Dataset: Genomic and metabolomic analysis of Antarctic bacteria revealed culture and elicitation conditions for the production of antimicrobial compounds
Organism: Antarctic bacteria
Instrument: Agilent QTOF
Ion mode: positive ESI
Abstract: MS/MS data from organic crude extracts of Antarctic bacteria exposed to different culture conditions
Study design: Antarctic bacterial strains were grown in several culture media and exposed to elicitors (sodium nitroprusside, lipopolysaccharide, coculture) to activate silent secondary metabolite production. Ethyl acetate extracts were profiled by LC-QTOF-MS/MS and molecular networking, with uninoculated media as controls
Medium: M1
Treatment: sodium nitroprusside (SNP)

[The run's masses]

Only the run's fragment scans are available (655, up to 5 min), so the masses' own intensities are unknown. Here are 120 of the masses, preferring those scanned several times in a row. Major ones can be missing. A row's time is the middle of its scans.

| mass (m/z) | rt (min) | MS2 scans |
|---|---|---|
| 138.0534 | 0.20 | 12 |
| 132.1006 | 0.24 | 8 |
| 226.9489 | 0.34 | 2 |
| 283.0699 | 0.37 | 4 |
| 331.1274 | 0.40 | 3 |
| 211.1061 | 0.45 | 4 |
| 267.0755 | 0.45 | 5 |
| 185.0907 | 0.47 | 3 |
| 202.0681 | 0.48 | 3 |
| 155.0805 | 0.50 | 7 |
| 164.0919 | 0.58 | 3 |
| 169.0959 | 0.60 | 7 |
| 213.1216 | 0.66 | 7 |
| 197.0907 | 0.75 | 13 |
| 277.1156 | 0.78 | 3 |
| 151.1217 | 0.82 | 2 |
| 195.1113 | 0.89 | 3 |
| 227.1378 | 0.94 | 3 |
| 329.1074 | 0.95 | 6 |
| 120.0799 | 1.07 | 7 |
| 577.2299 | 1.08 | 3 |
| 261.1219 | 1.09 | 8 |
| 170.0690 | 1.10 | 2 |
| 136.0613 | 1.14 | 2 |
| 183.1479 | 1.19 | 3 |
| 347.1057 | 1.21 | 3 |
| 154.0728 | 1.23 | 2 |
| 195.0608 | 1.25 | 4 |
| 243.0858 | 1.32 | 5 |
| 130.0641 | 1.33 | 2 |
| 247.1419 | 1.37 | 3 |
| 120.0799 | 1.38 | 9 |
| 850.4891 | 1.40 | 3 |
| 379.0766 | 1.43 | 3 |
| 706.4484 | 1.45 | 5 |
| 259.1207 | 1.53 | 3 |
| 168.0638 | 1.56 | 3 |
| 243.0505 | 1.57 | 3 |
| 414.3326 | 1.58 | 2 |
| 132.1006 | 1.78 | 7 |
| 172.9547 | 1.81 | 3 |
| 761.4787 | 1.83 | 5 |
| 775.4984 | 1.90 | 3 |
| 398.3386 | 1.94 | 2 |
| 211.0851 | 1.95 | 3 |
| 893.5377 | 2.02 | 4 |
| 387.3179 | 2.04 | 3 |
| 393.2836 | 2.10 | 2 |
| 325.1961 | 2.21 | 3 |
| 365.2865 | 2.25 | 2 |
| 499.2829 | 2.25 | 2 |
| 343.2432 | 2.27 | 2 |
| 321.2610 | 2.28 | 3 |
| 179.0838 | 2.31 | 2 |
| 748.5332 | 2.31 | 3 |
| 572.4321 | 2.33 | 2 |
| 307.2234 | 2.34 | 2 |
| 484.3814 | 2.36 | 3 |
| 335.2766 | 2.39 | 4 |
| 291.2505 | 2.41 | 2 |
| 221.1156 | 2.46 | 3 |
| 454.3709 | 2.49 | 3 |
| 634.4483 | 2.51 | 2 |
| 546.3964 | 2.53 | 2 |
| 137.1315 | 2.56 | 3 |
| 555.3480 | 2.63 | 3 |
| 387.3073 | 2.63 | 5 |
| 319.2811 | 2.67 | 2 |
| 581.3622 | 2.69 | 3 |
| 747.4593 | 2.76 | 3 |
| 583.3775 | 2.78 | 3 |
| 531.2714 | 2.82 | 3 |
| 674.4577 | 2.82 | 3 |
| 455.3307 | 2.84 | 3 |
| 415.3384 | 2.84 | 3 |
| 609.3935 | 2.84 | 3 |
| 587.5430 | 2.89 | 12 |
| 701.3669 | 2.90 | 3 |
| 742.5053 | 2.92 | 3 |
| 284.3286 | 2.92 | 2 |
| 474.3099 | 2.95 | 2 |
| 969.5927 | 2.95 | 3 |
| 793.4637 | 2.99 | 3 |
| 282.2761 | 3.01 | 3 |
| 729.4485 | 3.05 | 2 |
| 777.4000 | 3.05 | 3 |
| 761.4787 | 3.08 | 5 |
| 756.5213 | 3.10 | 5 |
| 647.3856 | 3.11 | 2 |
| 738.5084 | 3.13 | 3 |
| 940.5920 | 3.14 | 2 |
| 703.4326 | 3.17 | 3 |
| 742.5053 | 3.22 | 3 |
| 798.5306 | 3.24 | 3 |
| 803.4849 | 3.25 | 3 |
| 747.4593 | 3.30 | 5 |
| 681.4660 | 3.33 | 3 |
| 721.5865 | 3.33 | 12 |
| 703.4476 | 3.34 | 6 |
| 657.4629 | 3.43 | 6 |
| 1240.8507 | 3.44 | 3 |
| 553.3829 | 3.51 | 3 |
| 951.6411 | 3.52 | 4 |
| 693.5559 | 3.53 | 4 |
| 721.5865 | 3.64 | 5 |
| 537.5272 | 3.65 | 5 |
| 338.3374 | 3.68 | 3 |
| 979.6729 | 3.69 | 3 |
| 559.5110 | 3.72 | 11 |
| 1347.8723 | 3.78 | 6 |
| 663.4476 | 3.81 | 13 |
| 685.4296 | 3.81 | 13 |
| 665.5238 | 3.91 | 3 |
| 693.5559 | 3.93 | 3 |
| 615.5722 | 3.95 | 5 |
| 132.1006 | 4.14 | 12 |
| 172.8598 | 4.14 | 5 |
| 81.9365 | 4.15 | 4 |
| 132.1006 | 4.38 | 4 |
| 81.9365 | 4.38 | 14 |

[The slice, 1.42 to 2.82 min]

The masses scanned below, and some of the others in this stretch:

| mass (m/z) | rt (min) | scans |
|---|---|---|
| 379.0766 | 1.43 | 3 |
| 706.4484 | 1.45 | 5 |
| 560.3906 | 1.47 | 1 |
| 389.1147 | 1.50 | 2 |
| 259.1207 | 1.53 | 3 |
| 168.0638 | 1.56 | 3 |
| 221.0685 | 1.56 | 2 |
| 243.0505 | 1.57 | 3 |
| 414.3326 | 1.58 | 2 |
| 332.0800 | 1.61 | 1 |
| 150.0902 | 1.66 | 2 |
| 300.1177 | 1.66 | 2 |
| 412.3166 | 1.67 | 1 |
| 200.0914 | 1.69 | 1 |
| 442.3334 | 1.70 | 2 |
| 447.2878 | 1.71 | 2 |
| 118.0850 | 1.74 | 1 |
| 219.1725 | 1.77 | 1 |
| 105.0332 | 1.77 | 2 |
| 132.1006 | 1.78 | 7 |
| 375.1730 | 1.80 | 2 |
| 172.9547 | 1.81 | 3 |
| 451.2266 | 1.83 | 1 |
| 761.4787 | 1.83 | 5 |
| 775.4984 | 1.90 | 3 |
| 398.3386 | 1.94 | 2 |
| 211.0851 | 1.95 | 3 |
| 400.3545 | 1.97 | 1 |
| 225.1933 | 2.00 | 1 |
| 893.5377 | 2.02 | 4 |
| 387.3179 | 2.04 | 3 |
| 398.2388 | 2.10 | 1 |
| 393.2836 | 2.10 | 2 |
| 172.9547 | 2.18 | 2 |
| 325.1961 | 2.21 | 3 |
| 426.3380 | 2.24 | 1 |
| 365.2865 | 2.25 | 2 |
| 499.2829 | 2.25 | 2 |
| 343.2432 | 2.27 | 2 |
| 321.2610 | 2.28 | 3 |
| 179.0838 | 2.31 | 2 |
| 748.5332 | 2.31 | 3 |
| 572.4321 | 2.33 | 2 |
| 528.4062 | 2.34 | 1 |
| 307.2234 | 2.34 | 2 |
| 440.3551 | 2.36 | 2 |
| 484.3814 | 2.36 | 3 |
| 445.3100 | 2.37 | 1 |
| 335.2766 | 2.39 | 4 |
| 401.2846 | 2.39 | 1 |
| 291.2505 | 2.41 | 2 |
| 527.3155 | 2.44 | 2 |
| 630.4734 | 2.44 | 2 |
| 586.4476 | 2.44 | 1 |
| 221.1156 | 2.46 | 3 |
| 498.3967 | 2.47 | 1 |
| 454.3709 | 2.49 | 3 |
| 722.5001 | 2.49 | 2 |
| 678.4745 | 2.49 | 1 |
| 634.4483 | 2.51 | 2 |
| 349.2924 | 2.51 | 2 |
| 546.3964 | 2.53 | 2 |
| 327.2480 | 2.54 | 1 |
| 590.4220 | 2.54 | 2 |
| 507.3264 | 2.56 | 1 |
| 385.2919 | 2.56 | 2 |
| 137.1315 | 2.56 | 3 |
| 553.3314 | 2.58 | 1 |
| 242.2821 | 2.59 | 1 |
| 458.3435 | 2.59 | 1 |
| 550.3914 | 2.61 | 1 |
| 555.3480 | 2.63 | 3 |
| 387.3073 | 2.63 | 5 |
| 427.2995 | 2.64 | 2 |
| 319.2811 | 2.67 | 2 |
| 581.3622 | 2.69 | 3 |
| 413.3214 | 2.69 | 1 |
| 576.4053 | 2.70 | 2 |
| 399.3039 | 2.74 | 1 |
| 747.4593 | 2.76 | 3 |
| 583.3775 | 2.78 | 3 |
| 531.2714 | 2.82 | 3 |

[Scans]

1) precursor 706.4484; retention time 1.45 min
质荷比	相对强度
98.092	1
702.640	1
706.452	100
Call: Best ion formula, uncertain: C39H64NO10+. A better scan would help confirm this.

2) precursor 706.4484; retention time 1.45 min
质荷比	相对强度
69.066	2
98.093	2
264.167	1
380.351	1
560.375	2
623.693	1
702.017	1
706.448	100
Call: Best ion formula, uncertain: C39H64NO10+. A better scan would help confirm this.

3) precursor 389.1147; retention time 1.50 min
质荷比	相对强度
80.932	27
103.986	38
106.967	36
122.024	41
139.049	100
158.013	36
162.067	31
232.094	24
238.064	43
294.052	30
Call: Tentative formulas, best first: C19H21N2O5S+ 0.46. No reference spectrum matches.

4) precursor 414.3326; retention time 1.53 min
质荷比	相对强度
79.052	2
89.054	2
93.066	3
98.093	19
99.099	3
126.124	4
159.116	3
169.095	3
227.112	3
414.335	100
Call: Best ion formula, uncertain: C27H44NO2+. A better scan would help confirm this.

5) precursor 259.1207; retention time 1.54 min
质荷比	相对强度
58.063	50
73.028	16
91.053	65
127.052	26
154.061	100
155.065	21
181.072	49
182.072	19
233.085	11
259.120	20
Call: Best ion formula, uncertain: C18H15N2+. A better scan would help confirm this. Some main peaks are unassigned, so the spectrum may be mixed.

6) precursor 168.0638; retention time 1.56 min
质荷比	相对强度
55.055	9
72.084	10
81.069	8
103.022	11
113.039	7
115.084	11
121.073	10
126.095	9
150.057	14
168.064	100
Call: Composition C8H10NO3+; not identified further. A better scan would help confirm this.

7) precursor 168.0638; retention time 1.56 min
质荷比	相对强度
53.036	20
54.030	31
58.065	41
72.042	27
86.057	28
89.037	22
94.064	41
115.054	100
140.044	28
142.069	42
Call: Composition C8H10NO3+; not identified further. A better scan would help confirm this. Some main peaks are unassigned, so the spectrum may be mixed.

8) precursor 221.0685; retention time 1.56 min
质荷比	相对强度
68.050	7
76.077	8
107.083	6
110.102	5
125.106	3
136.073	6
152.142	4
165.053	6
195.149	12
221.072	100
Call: Best ion formula, uncertain: C14H9N2O+. A better scan would help confirm this.

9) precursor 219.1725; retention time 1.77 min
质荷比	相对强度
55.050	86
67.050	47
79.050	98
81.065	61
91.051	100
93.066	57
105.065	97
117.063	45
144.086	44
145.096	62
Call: Composition C15H23O+; not identified further. Some main peaks are unassigned, so the spectrum may be mixed.

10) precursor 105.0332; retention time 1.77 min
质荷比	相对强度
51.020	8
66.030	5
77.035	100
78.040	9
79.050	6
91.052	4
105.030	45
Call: Best ion formula, uncertain: C7H5O+. A better scan would help confirm this.

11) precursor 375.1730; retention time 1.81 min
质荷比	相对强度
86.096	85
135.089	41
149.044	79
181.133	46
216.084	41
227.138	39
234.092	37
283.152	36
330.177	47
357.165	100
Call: Mass differences fit H2O to 357.165. Small ions: 86.096 C5H12N+. No confident formula. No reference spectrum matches.

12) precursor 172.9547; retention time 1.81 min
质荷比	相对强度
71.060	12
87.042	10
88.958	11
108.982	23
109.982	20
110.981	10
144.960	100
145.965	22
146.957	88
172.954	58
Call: Reads as inorganic or metal-containing ion. (p = 0.80)

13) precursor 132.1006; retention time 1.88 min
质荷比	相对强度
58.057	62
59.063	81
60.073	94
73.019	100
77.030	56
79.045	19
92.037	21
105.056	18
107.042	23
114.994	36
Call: Composition C6H14NO2+; not identified further. A better scan would help confirm this. Some main peaks are unassigned, so the spectrum may be mixed.

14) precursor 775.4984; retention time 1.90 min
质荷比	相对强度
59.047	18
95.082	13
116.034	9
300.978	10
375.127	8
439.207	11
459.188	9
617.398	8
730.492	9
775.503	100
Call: Small ions: 116.034 C4H6NO3+. No confident formula. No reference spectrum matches.

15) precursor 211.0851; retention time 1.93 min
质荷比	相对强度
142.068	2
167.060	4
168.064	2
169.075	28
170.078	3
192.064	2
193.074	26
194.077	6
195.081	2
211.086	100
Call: Likely 1-acetyl beta carboline, CC(=O)c1nccc2c1[nH]c1ccccc12 (C13H10N2O, [M+H]+). (p = 0.71).
Chance of each structure for C13H10N2O [M+H]+: 0.71 1-acetyl beta carboline, CC(=O)c1nccc2c1[nH]c1ccccc12; 0.05 1-(3H-benzo[e]benzimidazol-2-yl)ethanone, CC(=O)c1nc2c(ccc3ccccc32)[nH]1; 0.24 not listed
Peak assignments: 211.086 C13H11N2O+ precursor; 193.074 C13H9N2+ loss of H2O; 169.075 C11H9N2+ loss of C2H2O; 167.060 C11H7N2+ loss of C2H4O

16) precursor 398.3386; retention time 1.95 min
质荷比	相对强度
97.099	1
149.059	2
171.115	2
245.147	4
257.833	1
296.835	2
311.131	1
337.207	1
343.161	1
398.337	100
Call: Composition C27H44NO+; not identified further. A better scan would help confirm this.

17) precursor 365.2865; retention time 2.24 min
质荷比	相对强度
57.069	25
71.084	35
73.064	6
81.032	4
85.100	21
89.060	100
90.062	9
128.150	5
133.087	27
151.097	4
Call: C19H41O6+; most likely C19H40O6 as [M+H]+. No structure assigned. (p = 0.97). Likely class: Organooxygen compounds.
Peak assignments: 151.097 C6H15O4+; 133.087 C6H13O3+; 89.060 C4H9O2+; 85.100 C6H13+; 81.032 C5H5O+; 73.064 C4H9O+; 71.084 C5H11+; 57.069 C4H9+

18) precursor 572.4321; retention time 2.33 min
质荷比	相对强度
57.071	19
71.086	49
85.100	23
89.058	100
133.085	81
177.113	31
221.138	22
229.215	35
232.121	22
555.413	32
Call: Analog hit: Polidocanol | CCCCCCCCCCCCOCCOCCOCCOCCOCCOCCOCCOCCOCCO | [M+NH4]+ | delta -28.0313 | -C2H4. 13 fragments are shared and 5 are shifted. So [M+NH4]+ of C28H58O10. The formula is firmer than the structure.
Peak assignments: 229.215 C14H29O2+; 221.138 C10H21O5+; 177.113 C8H17O4+; 133.085 C6H13O3+; 89.058 C4H9O2+; 85.100 C6H13+; 71.086 C5H11+

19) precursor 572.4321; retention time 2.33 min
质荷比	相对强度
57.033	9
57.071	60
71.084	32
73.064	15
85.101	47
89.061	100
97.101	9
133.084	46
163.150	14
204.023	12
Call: C28H62NO10+; most likely C28H58O10 as [M+NH4]+. No structure assigned. (p = 0.95). Likely class: Organooxygen compounds.
Chance of each structure for C28H58O10 [M+NH4]+: 0.53 CCCCCCCCCCOCCOCCOCCOCCOCCOCCOCCOCCOCCO; 0.04 CC(C)CCCCCCCOCCOCCOCCOCCOCCOCCOCCOCCOCCO; 0.43 not listed
Peak assignments: 133.084 C6H13O3+; 97.101 C7H13+; 89.061 C4H9O2+; 85.101 C6H13+; 73.064 C4H9O+; 71.084 C5H11+; 57.071 C4H9+; 57.033 C3H5O+

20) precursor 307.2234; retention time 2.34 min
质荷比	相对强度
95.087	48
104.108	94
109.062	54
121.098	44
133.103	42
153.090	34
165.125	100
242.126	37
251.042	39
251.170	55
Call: Small ions: 104.108 C5H14NO+. No confident formula. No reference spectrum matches.

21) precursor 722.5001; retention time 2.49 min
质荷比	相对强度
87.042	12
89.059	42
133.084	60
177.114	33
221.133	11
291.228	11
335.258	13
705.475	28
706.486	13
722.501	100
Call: Composition C37H72NO12+; not identified further. (p = 0.96).
Peak assignments: 722.501 C37H72NO12+ precursor; 705.475 C37H69O12+ loss of NH3; 335.258 C21H35O3+; 291.228 C19H31O2+; 221.133 C17H17+; 133.084 C6H13O3+; 89.059 C4H9O2+; 87.042 C4H7O2+

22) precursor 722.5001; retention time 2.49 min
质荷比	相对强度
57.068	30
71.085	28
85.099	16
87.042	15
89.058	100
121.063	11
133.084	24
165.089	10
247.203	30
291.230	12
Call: [M+NH4]+ of C37H68O12; a weak lead is CCCCCCCCCc1ccc(OCCOCCOCCOCCOCCOCCOCCOCCOCCOCCOCCO)cc1 or something close to it. (p = 0.52). Likely class: Phenol ethers.
Chance of each structure for C37H68O12 [M+NH4]+: 0.37 CCCCCCCCCc1ccc(OCCOCCOCCOCCOCCOCCOCCOCCOCCOCCOCCO)cc1; 0.11 CCCCCCC(C)(C)c1ccc(OCCOCCOCCOCCOCCOCCOCCOCCOCCOCCOCCO)cc1; 0.06 CCC(C)CCC(CC)c1ccc(OCCOCCOCCOCCOCCOCCOCCOCCOCCOCCOCCO)cc1; 0.46 not listed
Peak assignments: 291.230 C19H31O2+; 247.203 C17H27O+; 165.089 C10H13O2+; 133.084 C6H13O3+; 121.063 C8H9O+; 89.058 C4H9O2+; 87.042 C4H7O2+; 71.085 C5H11+; 57.068 C4H9+

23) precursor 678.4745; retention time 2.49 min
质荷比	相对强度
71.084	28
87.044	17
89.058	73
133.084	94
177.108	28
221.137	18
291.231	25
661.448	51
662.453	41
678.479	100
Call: Best ion formula, uncertain: C35H68NO11+. (p = 0.68).
Chance of each structure for C35H64O11 [M+NH4]+: 0.43 CCCCCCCCCc1ccc(OCCOCCOCCOCCOCCOCCOCCOCCOCCOCCO)cc1; 0.57 not listed
Peak assignments: 678.479 C35H68NO11+ precursor; 661.448 C35H65O11+ loss of NH3; 291.231 C19H31O2+; 221.137 C10H21O5+; 133.084 C6H13O3+; 89.058 C4H9O2+; 87.044 C4H7O2+; 71.084 C5H11+

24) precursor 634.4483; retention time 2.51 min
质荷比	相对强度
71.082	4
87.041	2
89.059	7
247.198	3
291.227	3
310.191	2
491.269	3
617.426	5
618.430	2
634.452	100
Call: Likely Nonoxynol-9, CCCCCCCCCc1ccc(OCCOCCOCCOCCOCCOCCOCCOCCOCCO)cc1 (C33H60O10, [M+NH4]+). (p = 0.71). Likely class: Phenol ethers.
Chance of each structure for C33H60O10 [M+NH4]+: 0.71 Nonoxynol-9, CCCCCCCCCc1ccc(OCCOCCOCCOCCOCCOCCOCCOCCOCCO)cc1; 0.29 not listed
Peak assignments: 634.452 C33H64NO10+ precursor; 617.426 C33H61O10+ loss of NH3; 89.059 C4H9O2+ (*CCOCCO)

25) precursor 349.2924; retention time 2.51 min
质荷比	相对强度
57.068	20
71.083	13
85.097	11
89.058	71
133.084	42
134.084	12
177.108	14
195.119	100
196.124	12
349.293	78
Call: Best ion formula, uncertain: C19H41O5+. Some main peaks are unassigned, so the spectrum may be mixed.

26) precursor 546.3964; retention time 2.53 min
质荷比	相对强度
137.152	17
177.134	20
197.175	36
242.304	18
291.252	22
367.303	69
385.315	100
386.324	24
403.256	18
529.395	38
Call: Composition C29H56NO8+; not identified further. A better scan would help confirm this. (p = 0.97).
Peak assignments: 386.324 C22H44NO4+; 291.252 C16H35O4+

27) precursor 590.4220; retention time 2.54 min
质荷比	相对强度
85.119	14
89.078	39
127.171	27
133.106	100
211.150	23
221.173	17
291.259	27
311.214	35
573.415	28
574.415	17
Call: Best ion formula, uncertain: C31H60NO9+. A better scan would help confirm this. Some main peaks are unassigned, so the spectrum may be mixed.

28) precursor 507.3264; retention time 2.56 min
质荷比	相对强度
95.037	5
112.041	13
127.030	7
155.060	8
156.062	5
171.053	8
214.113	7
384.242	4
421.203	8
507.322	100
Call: Best ion formula, uncertain: C27H48NaO7+. This ion alone may not settle the call.

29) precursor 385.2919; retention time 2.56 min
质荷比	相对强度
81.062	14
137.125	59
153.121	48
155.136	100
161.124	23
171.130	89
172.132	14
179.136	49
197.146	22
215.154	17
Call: Best ion formula, uncertain: C20H42NaO5+. This ion alone may not settle the call. Some main peaks are unassigned, so the spectrum may be mixed.

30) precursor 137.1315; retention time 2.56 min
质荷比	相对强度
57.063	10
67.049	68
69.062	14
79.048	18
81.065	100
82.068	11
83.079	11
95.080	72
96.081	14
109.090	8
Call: Composition C10H17+; not identified further. A better scan would help confirm this. Some main peaks are unassigned, so the spectrum may be mixed.

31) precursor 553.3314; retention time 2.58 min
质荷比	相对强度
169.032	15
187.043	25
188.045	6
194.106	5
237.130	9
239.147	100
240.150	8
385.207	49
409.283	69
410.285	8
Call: C28H50NaO9+; most likely C28H50O9 as [M+Na]+. No structure assigned. (p = 0.93). Likely class: Fatty Acyls. A better scan would help confirm this.
Peak assignments: 239.147 C10H23O6+; 187.043 C4H11O8+; 169.032 C4H9O7+

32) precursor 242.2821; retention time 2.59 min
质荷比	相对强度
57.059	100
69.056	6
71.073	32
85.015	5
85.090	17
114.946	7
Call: Composition C16H36N+; not identified further. A better scan would help confirm this. Some main peaks are unassigned, so the spectrum may be mixed.

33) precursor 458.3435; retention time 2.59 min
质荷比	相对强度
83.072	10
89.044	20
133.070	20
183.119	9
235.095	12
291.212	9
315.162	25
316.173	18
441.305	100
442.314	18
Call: Best ion formula, uncertain: C25H48NO6+. This ion alone may not settle the call.

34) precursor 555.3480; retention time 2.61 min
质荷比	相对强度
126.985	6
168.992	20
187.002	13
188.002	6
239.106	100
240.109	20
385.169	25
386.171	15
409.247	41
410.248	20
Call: Composition C28H52NaO9+; not identified further. A better scan would help confirm this.

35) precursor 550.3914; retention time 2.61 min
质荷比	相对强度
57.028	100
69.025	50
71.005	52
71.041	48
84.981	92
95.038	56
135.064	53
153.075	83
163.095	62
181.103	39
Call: Composition C28H56NO9+; not identified further. A better scan would help confirm this. Some main peaks are unassigned, so the spectrum may be mixed.

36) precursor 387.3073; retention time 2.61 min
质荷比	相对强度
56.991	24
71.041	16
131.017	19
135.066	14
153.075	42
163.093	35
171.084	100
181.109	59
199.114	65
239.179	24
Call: Best ion formula, uncertain: C22H43O5+. A better scan would help confirm this. Some main peaks are unassigned, so the spectrum may be mixed.

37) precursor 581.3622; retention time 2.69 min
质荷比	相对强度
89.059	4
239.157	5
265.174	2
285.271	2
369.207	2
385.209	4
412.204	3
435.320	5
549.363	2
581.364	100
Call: C30H54NaO9+; most likely C30H54O9 as [M+Na]+. No structure assigned. (p = 0.92). Likely class: Fatty Acyls. A better scan would help confirm this.
Chance of each structure for C30H54O9 [M+Na]+: 0.12 CCCCCCCC=CC(CC(=O)O)OC(=O)CC(CCCCCCCCC)OC1OC(C)C(O)C(O)C1O (in silico); 0.05 CCCCCCC=CCCCC(CC(=O)OC(CCCCCCC)CC(=O)O)OC1OC(C)C(O)C(O)C1O; 0.83 not listed
Peak assignments: 581.364 C30H54NaO9+ precursor; 369.207 C16H33O9+; 265.174 C14H26NaO3+; 89.059 C4H9O2+

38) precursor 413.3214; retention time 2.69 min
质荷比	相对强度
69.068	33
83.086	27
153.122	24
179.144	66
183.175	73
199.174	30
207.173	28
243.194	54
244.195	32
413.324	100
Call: Best ion formula, uncertain: C24H45O5+. A better scan would help confirm this.

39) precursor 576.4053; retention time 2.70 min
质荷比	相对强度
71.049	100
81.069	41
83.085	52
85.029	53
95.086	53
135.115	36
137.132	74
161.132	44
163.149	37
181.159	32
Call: Comes out with scan 37, and together they fit one molecule, C30H54O9, as [M+Na]+ there and [M+NH4]+ here. That would make the ion C30H58NO9+.
Peak assignments: 181.159 C12H21O+; 163.149 C12H19+; 161.132 C12H17+; 137.132 C10H17+; 95.086 C7H11+; 85.029 C4H5O2+; 83.085 C6H11+; 81.069 C6H9+; 71.049 C4H7O+

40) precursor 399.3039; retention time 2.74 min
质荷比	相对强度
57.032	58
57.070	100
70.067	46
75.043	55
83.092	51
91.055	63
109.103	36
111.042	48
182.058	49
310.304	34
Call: Small ions: 75.043 C3H7O2+, 57.070 C4H9+, 57.032 C3H5O+. No confident formula. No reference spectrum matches.

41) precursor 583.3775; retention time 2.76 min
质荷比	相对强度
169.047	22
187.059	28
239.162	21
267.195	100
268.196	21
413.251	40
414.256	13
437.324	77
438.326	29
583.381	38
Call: C30H56NaO9+; most likely C30H56O9 as [M+Na]+. No structure assigned. (p = 0.99). Likely class: Fatty Acyls.
Chance of each structure for C30H56O9 [M+Na]+: 0.14 CCCCCCCCCCCC(CC(=O)OC(CCCCCCC)CC(=O)O)OC1OC(C)C(O)C(O)C1O; 0.13 CCCCCCCCCC(CC(=O)O)OC(=O)CC(CCCCCCCCC)OC1OC(C)C(O)C(O)C1O; 0.03 CCCCCCCCCCCC(CC(=O)O)OC(=O)CC(CCCCCCC)OC1OC(C)C(O)C(O)C1O (in silico); 0.70 not listed
Peak assignments: 583.381 C30H56NaO9+ precursor; 187.059 C8H11O5+; 169.047 C6H10NaO4+

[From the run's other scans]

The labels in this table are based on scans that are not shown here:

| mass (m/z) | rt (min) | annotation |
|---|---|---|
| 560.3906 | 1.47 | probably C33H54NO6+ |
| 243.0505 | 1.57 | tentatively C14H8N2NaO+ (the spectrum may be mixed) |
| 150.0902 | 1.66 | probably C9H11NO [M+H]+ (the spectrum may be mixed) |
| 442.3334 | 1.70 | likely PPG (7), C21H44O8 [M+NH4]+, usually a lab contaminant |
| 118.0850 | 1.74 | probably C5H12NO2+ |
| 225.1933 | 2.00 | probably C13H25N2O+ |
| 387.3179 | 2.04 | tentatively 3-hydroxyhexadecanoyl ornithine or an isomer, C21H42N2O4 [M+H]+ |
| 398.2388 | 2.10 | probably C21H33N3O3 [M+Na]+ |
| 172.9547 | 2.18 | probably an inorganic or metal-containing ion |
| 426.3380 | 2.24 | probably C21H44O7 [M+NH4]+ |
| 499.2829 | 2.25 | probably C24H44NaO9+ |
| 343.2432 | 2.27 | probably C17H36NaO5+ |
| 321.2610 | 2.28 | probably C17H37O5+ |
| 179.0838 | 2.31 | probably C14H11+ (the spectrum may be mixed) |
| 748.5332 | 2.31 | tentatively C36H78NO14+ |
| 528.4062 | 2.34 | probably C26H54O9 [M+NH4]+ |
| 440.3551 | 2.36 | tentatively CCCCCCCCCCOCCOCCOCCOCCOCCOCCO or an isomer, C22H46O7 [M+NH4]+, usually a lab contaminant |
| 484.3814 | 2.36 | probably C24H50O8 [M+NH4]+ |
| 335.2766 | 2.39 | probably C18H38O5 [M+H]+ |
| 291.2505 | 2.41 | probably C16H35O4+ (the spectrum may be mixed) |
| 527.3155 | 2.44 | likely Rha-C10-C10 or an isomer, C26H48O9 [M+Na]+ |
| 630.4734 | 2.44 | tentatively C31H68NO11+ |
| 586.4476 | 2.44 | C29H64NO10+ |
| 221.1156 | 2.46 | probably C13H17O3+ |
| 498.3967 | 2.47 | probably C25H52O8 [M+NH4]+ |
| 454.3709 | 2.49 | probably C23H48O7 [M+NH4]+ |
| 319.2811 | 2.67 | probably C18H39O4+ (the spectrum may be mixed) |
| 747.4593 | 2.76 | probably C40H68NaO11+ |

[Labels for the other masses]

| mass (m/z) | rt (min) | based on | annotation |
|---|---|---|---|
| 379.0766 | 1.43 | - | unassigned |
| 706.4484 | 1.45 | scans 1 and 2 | tentatively C39H64NO10+ |
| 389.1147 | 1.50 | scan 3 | unassigned |
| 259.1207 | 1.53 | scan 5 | tentatively C18H15N2+ (the spectrum may be mixed) |
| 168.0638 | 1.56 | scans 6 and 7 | probably C8H10NO3+ |
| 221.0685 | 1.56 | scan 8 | tentatively C14H9N2O+ |
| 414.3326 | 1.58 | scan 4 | tentatively C27H44NO2+ |
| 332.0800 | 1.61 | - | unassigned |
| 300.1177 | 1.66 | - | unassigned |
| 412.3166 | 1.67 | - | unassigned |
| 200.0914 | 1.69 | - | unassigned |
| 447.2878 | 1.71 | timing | probably [M+Na]+ of the molecule that gives 442.3334 (likely PPG (7)), usually a lab contaminant |
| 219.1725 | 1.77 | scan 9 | probably C15H23O+ (the spectrum may be mixed) |
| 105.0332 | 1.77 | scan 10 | tentatively C7H5O+ |
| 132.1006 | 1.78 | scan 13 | probably C6H14NO2+ (the spectrum may be mixed) |
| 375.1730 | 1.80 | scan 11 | unassigned |
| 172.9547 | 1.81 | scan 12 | probably an inorganic or metal-containing ion |
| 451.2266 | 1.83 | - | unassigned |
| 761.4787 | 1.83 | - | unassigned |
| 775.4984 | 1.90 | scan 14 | unassigned |
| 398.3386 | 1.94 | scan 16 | probably C27H44NO+ |
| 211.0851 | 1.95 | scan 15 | likely 1-acetyl beta carboline, C13H10N2O [M+H]+ |
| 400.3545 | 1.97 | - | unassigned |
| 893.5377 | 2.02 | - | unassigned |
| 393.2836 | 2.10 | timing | probably [M+NH4]+ of the molecule that gives 398.2388 (C21H33N3O3) |
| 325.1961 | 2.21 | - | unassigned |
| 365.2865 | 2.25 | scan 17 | probably C19H40O6 [M+H]+ |
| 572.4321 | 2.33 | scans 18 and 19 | probably C28H58O10 [M+NH4]+ |
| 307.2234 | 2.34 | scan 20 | unassigned |
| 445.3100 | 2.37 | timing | probably [M+Na]+ of the molecule that gives 440.3551 (tentatively CCCCCCCCCCOCCOCCOCCOCCOCCOCCO or an isomer), usually a lab contaminant |
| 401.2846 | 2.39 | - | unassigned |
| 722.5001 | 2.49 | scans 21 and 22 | tentatively CCCCCCCCCc1ccc(OCCOCCOCCOCCOCCOCCOCCOCCOCCOCCOCCO)cc1 or an isomer, C37H68O12 [M+NH4]+, usually a lab contaminant |
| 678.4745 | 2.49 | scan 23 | tentatively C35H68NO11+, in a PEG-type series, so probably a contaminant |
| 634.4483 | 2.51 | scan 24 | likely Nonoxynol-9, C33H60O10 [M+NH4]+, usually a lab contaminant |
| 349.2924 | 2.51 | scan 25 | tentatively C19H41O5+ (the spectrum may be mixed) |
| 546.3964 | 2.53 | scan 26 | probably C29H56NO8+, in a PEG-type series, so probably a contaminant |
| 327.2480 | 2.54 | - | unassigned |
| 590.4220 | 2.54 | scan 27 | tentatively C31H60NO9+ (the spectrum may be mixed), in a PEG-type series, so probably a contaminant |
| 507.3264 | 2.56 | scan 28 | tentatively C27H48NaO7+ |
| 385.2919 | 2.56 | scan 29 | tentatively C20H42NaO5+ (the spectrum may be mixed) |
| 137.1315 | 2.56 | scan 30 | probably C10H17+ (the spectrum may be mixed) |
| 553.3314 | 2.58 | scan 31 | probably C28H50O9 [M+Na]+ |
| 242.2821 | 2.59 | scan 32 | probably C16H36N+ (the spectrum may be mixed) |
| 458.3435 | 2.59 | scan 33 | tentatively C25H48NO6+ |
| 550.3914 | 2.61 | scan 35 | probably C28H56NO9+ (the spectrum may be mixed) |
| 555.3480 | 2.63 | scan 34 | probably C28H52NaO9+ |
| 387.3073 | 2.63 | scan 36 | tentatively C22H43O5+ (the spectrum may be mixed) |
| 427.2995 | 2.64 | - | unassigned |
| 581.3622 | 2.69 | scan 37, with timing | probably [M+Na]+ of the molecule that gives 576.4053 (C30H54O9) |
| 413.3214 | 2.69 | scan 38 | tentatively C24H45O5+ |
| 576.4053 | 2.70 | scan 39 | probably C30H54O9 [M+NH4]+ |
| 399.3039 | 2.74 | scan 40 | unassigned |
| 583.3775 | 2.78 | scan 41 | probably C30H56O9 [M+Na]+ |
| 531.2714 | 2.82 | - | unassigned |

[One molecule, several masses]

- At 1.70 min, 2 masses probably come from one molecule, likely PPG (7) (C21H44O8), usually a lab contaminant: 442.3334 [M+NH4]+ and 447.2878 [M+Na]+.
- At 2.10 min, 2 masses probably come from one molecule, C21H33N3O3: 398.2388 [M+Na]+ and 393.2836 [M+NH4]+.
- At 2.36 min, 2 masses probably come from one molecule, tentatively CCCCCCCCCCOCCOCCOCCOCCOCCOCCO or an isomer (C22H46O7), usually a lab contaminant: 440.3551 [M+NH4]+ and 445.3100 [M+Na]+.
- At 2.70 min, 2 masses probably come from one molecule, C30H54O9: 576.4053 [M+NH4]+ and 581.3622 [M+Na]+.